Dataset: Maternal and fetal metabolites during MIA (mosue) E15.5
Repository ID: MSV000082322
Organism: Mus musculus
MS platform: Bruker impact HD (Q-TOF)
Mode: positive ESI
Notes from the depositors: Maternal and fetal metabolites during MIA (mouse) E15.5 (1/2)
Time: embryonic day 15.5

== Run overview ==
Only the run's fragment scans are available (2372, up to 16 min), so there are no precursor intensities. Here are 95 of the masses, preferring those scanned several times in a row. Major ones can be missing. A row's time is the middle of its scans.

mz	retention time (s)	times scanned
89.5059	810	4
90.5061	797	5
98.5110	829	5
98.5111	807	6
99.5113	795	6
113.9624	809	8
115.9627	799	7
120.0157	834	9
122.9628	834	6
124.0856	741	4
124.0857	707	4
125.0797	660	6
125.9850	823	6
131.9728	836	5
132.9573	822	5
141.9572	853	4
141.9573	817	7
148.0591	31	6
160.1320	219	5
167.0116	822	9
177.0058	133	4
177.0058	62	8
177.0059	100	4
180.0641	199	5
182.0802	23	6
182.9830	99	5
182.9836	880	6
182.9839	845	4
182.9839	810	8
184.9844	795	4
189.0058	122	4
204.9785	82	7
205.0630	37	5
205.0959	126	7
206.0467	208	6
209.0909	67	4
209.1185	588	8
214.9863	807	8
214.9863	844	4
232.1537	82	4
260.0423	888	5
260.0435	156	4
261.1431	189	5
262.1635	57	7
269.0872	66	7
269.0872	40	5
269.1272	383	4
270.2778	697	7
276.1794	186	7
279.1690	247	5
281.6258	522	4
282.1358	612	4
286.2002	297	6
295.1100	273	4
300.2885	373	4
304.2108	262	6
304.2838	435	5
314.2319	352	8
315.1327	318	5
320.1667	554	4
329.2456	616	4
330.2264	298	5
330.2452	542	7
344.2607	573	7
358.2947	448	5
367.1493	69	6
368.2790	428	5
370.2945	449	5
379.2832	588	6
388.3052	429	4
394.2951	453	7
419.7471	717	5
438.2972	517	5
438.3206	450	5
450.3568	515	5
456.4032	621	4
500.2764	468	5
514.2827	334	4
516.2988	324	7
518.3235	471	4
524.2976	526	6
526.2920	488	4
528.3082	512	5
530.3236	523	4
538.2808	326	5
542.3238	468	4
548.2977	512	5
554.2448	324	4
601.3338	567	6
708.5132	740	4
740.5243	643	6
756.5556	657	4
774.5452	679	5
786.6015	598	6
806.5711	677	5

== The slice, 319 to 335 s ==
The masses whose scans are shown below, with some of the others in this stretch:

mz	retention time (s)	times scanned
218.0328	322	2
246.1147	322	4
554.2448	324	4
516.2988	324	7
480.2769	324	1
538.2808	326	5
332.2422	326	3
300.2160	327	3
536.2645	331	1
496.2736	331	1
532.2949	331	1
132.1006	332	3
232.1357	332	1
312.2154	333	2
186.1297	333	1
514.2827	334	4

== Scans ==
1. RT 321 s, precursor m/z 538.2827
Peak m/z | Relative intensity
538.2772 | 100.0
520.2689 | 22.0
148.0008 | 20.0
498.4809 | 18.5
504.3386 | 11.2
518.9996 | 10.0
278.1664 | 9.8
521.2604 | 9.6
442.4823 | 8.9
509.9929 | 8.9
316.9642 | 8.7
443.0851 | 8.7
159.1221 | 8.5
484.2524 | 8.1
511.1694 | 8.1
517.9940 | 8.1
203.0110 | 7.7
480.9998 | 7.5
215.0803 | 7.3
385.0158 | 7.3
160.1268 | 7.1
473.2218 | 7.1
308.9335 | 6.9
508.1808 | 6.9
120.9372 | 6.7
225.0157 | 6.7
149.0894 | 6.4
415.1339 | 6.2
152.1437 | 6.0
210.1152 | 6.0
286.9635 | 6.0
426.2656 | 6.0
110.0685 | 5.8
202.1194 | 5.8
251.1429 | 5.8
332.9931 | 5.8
The ion is C26H45NNaO7S+. A better scan would help confirm this.

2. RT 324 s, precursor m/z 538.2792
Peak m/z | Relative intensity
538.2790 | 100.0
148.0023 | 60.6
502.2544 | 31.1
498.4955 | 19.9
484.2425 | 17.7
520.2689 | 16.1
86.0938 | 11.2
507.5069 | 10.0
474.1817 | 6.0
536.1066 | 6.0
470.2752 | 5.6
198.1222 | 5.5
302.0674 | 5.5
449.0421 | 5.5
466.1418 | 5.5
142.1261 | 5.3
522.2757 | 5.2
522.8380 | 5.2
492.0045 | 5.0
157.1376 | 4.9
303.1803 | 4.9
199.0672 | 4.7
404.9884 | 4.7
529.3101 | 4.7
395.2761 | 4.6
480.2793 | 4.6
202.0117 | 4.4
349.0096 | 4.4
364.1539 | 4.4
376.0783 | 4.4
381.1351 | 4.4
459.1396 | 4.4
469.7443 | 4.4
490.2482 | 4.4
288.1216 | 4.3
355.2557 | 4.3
C26H45NNaO7S+; most likely C26H45NO7S as [M+Na]+. No structure assigned.
Peaks: 538.2790 C26H45NNaO7S+ (precursor) | 520.2689 C26H43NNaO6S+ loss of H2O | 364.1539 C17H27NNaO4S+ loss of C9H18O3 | 355.2557 C22H36NaO2+ loss of C4H9NO5S | 303.1803 C15H27O6+ | 302.0674 C12H16NO6S+

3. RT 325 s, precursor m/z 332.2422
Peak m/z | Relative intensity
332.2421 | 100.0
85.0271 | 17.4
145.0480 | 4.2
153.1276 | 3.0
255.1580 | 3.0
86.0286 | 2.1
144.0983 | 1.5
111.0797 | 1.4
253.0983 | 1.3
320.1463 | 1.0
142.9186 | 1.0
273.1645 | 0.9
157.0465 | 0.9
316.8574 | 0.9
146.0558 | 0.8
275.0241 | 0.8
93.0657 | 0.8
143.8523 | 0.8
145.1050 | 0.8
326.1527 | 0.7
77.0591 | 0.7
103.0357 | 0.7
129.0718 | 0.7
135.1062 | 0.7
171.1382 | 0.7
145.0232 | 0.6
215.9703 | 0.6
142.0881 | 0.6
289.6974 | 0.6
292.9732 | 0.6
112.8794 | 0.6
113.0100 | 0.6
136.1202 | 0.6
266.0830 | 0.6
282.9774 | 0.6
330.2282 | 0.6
The ion is C17H34NO5+. Likely class: Fatty Acyls.
Peaks: 332.2421 C17H34NO5+ (precursor) | 255.1580 C14H23O4+ | 145.0480 C6H9O4+ loss of C11H25NO | 111.0797 C7H11O+ | 85.0271 C4H5O2+

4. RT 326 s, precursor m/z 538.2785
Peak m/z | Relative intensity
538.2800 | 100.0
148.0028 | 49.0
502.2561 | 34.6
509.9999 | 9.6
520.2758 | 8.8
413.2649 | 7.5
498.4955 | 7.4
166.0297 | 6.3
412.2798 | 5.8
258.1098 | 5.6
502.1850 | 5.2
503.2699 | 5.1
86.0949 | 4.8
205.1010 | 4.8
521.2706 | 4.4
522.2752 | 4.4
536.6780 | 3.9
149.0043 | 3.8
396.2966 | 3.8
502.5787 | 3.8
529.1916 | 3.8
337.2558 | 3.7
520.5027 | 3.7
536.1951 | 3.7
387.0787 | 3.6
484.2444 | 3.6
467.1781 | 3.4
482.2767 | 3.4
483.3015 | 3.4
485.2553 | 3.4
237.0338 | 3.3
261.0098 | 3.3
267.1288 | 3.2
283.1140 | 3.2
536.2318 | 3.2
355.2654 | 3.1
[M+Na]+ of C26H45NO7S; a weak lead is Taurocholic acid, CC(CCC(=O)NCCS(=O)(=O)O)C1CCC2C3C(O)CC4CC(O)CCC4(C)C3CC(O)C12C or something close to it.
Peaks: 538.2800 C26H45NNaO7S+ (precursor) | 485.2553 C25H41O7S+ loss of CH4NNa | 355.2654 C21H39O2S+ loss of C5H6NNaO5 | 86.0949 C5H12N+

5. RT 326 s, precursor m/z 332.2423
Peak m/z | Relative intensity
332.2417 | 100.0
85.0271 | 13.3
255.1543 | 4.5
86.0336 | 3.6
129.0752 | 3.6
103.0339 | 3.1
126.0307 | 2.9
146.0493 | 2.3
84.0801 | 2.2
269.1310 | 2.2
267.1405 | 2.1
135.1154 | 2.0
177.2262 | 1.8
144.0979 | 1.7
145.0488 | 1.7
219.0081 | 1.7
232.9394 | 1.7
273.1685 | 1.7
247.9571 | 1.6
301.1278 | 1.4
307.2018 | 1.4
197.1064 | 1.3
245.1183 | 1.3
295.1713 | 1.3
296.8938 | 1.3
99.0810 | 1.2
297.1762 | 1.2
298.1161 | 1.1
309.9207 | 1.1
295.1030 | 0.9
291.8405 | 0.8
Tentatively the lipid CAR 10:0;O (C17H33NO5, [M+H]+).

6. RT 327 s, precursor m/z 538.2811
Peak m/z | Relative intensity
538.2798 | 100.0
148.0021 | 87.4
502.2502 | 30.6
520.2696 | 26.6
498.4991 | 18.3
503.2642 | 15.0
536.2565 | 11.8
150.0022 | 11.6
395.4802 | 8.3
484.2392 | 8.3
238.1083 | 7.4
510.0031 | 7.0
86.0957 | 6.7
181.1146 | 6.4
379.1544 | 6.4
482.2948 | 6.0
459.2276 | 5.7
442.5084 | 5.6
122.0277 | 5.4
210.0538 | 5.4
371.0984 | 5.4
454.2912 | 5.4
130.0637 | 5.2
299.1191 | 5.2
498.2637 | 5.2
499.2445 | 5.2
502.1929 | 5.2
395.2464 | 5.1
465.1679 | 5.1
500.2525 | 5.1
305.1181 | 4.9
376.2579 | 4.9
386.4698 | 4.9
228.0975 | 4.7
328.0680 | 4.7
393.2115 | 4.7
Tentative composition C26H45NNaO7S+.
Peaks: 538.2798 C26H45NNaO7S+ (precursor) | 520.2696 C26H43NNaO6S+ loss of H2O | 379.1544 C18H28NaO5S+ loss of C8H17NO2 | 305.1181 C15H22NaO3S+ | 238.1083 C9H20NO4S+ | 228.0975 C12H15NNaO2+ | 150.0022 C3H4NO6+ | 130.0637 C9H8N+ | 86.0957 C5H12N+
Structure candidates for C26H45NO7S [M+Na]+, most likely first: taurohyocholic acid, CC(CCC(=O)NCCS(=O)(=O)O)C1CCC2C3C(O)C(O)C4CC(O)CCC4(C)C3CCC12C 8% | CC(CCC(=O)NCCS(=O)(=O)O)C1CCC2C3CC(O)C4CC(O)CCC4(C)C3CC(O)C12C 6% | CC(CCC(=O)NCCS(=O)(=O)O)C1CCC2C3(O)CCC4CC(O)CCC4(C)C3CC(O)C12C 5% | Taurocholic acid, CC(CCC(=O)NCCS(=O)(=O)O)C1CCC2C3C(O)CC4CC(O)CCC4(C)C3CC(O)C12C 4% | something else 77%

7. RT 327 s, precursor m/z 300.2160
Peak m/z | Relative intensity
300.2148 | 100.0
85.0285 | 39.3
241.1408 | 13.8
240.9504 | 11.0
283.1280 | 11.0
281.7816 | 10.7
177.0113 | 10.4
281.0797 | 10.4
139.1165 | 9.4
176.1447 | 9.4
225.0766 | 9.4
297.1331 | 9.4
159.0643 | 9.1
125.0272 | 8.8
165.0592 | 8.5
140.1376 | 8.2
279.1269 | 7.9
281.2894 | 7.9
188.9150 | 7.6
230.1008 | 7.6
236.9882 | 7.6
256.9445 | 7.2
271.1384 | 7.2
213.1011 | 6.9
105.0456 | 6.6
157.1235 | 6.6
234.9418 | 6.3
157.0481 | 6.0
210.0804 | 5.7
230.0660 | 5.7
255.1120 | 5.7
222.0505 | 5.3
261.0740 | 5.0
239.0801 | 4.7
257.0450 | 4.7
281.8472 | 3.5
Tentative composition C16H30NO4+.

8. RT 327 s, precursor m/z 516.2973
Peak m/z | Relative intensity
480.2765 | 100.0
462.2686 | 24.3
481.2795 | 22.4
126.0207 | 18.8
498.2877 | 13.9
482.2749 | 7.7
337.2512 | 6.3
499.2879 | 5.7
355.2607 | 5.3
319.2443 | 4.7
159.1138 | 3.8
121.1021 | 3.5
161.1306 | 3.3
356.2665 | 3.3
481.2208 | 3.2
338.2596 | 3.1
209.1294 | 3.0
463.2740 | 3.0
Comes out with scan 4, and the two masses fit one molecule, C26H45NO7S, as [M+Na]+ there and [M+H]+ here. Without that clue: C26H45NO7S, [M+H]+: taurohyocholic acid or an isomer (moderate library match). CC(CCC(=O)NCCS(=O)(=O)O)C1CCC2C3C(O)C(O)C4CC(O)CCC4(C)C3CCC12C.
Peaks: 498.2877 C26H44NO6S+ loss of H2O | 480.2765 C26H42NO5S+ loss of 2 H2O | 355.2607 C24H35O2+ | 126.0207 C2H8NO3S+

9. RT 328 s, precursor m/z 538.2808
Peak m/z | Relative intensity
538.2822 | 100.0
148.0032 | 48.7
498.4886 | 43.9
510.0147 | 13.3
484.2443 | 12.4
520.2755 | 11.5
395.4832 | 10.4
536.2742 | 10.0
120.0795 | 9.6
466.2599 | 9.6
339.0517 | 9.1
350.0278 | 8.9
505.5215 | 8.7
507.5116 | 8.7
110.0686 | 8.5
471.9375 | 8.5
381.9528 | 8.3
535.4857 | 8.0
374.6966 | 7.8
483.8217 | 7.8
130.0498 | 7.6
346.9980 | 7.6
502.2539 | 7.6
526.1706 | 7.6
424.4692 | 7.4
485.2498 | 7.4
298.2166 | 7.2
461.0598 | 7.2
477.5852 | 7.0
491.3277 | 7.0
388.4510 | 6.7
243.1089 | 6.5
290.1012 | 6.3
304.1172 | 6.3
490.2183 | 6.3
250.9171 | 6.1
Neutral losses: 3 H2O to 484.2443. Low-mass fragments fit 120.0795 C8H10N+. Commonly read as 120.0795 (phenylalanine immonium), though other structures fit.

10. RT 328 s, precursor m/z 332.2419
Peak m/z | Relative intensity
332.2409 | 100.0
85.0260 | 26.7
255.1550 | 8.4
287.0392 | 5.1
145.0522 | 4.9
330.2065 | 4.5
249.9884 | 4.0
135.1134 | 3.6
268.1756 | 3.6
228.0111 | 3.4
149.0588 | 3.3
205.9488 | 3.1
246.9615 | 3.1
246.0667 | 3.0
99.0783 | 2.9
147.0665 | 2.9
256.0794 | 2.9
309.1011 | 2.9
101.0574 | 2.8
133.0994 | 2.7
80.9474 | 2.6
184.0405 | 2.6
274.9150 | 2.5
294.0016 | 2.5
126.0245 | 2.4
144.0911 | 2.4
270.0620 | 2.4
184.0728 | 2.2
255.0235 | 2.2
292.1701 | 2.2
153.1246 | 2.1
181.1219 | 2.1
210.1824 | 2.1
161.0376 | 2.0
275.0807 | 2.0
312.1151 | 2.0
The ion is C17H34NO5+. A better scan would help confirm this.

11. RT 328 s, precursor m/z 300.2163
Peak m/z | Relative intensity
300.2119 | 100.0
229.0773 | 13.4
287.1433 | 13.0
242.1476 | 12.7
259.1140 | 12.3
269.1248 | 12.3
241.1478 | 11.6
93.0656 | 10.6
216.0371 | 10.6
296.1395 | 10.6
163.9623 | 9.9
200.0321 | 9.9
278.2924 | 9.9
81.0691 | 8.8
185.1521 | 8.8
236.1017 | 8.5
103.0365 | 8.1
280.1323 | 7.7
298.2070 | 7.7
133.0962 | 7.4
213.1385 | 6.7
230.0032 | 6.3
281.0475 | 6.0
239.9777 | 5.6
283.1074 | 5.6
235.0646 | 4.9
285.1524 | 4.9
Tentative composition C16H30NO4+. A better scan would help confirm this.

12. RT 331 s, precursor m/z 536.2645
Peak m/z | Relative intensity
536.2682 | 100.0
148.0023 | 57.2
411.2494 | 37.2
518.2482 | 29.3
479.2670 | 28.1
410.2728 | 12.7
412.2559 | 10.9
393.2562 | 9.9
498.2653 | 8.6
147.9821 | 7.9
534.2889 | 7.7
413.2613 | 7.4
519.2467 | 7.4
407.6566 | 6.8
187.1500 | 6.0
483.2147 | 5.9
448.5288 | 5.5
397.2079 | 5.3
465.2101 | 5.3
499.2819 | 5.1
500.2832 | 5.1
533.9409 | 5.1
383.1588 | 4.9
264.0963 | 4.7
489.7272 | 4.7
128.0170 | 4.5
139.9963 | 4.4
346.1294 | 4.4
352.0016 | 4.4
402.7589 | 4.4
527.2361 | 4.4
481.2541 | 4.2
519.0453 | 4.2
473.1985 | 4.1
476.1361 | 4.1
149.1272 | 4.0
Ranked ion formulas (unconfirmed): C26H43NNaO7S+ 0.08.

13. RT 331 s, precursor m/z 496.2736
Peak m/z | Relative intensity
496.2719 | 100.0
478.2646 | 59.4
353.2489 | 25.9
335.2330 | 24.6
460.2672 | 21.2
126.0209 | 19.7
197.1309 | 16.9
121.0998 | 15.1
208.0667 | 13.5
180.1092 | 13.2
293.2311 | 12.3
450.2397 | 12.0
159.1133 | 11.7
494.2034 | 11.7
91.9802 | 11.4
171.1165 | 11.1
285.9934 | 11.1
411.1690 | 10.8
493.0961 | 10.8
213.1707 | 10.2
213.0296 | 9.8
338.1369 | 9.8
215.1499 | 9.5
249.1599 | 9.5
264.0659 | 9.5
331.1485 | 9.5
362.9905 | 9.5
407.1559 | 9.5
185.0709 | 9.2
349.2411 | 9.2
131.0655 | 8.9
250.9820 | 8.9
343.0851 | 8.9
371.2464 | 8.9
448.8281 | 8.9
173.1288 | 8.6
Tentative composition C26H42NO6S+. Another ion of the same compound would help confirm this.
Peaks: 496.2719 C26H42NO6S+ (precursor) | 353.2489 C21H37O2S+ loss of C5H5NO4 | 338.1369 C17H24NO4S+ loss of C9H18O2 | 335.2330 C24H31O+ | 293.2311 C15H33O5+ | 264.0659 C13H14NO3S+ | 249.1599 C19H21+ | 197.1309 C15H17+ | 171.1165 C13H15+ | 126.0209 C2H8NO3S+ | 121.0998 C9H13+ | 91.9802 CH2NO2S+

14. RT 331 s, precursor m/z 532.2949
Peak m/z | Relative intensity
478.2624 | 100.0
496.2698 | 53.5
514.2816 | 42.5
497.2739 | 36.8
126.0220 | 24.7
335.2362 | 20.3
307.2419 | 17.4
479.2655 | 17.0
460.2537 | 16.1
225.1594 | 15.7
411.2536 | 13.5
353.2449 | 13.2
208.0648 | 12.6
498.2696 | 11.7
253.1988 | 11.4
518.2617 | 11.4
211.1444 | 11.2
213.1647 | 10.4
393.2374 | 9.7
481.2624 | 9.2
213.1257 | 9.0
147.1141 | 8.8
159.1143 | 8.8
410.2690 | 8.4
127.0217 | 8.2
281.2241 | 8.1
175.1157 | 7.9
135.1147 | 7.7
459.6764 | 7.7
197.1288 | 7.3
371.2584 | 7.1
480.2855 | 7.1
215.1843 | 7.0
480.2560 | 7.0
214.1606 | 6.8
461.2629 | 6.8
C26H46NO8S+; most likely C26H45NO8S as [M+H]+. No structure assigned. Likely class: Steroids and steroid derivatives.
Peaks: 514.2816 C26H44NO7S+ loss of H2O | 496.2698 C26H42NO6S+ loss of 2 H2O | 480.2560 C22H42NO8S+ loss of C4H4 | 478.2624 C26H40NO5S+ loss of 3 H2O | 411.2536 C23H39O4S+ loss of C3H7NO4 | 371.2584 C21H39O3S+ loss of C5H7NO5 | 353.2449 C24H33O2+ | 281.2241 C21H29+ | 214.1606 C12H24NS+ | 213.1647 C13H25S+ | 213.1257 C15H17O+ | 135.1147 C10H15+ | 126.0220 C2H8NO3S+
Structure candidates for C26H45NO8S [M+H]+, most likely first: CC(CC(O)C(=O)NCCS(=O)(=O)O)C1CCC2C3C(O)CC4CC(O)CCC4(C)C3CC(O)C12C 31% | CC(CC(O)C(=O)NCCS(=O)(=O)O)C1CC(O)C2C3C(O)CC4CC(O)CCC4(C)C3CCC12C 3% | something else 66%

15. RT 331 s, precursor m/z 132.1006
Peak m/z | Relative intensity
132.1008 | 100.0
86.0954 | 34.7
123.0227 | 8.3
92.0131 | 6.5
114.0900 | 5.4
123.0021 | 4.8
C6H14NO2+; most likely C6H13NO2 as [M+H]+. No structure assigned.
Peaks: 132.1008 C6H14NO2+ (precursor) | 114.0900 C6H12NO+ loss of H2O | 86.0954 C5H12N+ loss of CH2O2
Structure candidates for C6H13NO2 [M+H]+, most likely first: Isoleucine, CCC(C)C(N)C(=O)O 29% | Leucine, CC(C)CC(N)C(=O)O 3% | something else 68%

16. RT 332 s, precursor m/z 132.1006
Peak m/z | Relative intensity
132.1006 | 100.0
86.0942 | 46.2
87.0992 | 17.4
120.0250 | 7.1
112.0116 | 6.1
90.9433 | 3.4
The ion is C6H14NO2+. A better scan would help confirm this.

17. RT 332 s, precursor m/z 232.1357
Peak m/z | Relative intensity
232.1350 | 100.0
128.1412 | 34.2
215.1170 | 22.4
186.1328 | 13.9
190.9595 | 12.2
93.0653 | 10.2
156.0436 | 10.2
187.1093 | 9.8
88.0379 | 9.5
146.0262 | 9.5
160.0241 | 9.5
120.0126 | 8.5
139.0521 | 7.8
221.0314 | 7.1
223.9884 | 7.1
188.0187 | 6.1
Low-mass fragments fit 128.1412 C8H18N+, 88.0379 C3H6NO2+.

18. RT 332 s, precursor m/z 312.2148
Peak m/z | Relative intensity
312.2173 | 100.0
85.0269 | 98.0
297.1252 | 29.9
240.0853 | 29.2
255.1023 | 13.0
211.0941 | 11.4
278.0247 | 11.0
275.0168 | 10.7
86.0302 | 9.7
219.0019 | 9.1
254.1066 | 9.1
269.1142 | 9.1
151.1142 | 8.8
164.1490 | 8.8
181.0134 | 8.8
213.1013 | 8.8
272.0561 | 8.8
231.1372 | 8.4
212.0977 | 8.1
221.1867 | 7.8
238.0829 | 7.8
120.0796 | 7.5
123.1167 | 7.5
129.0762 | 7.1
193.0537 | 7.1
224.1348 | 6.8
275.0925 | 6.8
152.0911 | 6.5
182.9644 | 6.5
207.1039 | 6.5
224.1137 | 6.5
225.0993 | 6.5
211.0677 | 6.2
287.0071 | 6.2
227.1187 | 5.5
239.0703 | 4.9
Tentative composition C17H30NO4+.
Peaks: 312.2173 C17H30NO4+ (precursor) | 231.1372 C15H19O2+ | 221.1867 C15H25O+ loss of C2H5NO3 | 211.0941 C11H15O4+ loss of C6H15N | 152.0911 C5H14NO4+ loss of C12H16 | 123.1167 C9H15+ loss of C8H15NO4 | 120.0796 C8H10N+ loss of C9H20O4 | 85.0269 C4H5O2+

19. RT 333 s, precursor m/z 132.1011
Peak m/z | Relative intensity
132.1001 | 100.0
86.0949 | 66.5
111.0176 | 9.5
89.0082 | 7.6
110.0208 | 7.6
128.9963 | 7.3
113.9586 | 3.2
C6H14NO2+; most likely C6H13NO2 as [M+H]+. No structure assigned.
Peaks: 132.1001 C6H14NO2+ (precursor) | 86.0949 C5H12N+ loss of CH2O2
Structure candidates for C6H13NO2 [M+H]+, most likely first: Leucine, CC(C)CC(N)C(=O)O 27% | Isoleucine, CCC(C)C(N)C(=O)O 6% | something else 67%

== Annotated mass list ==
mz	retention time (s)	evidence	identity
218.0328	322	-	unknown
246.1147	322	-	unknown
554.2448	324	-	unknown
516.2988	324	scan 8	tentatively taurohyocholic acid or an isomer, C26H45NO7S [M+H]+
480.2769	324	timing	probably [M+H-2H2O]+ of the molecule that gives 516.2988 (tentatively taurohyocholic acid or an isomer)
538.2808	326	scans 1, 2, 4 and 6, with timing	tentatively Taurocholic acid or an isomer, C26H45NO7S [M+Na]+, though it may just be [M+Na]+ of the molecule that gives 516.2988 (tentatively taurohyocholic acid or an isomer)
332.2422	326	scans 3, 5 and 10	tentatively CAR 10:0;O, C17H33NO5 [M+H]+
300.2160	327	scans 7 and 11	tentatively C16H30NO4+
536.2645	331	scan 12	unknown
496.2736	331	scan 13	tentatively C26H42NO6S+
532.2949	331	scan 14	probably C26H45NO8S [M+H]+
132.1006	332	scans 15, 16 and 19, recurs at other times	probably C6H13NO2 [M+H]+ (perhaps background, or a peak's tail)
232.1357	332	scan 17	unknown
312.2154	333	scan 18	tentatively C17H30NO4+
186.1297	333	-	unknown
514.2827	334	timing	probably [M+H-H2O]+ of the molecule that gives 532.2949 (C26H45NO8S)

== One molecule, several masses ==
- At 324 s, 2 masses probably come from one molecule, tentatively taurohyocholic acid or an isomer (C26H45NO7S): 516.2988 [M+H]+ and 480.2769 [M+H-2H2O]+.
- At 331 s, 2 masses probably come from one molecule, C26H45NO8S: 532.2949 [M+H]+ and 514.2827 [M+H-H2O]+.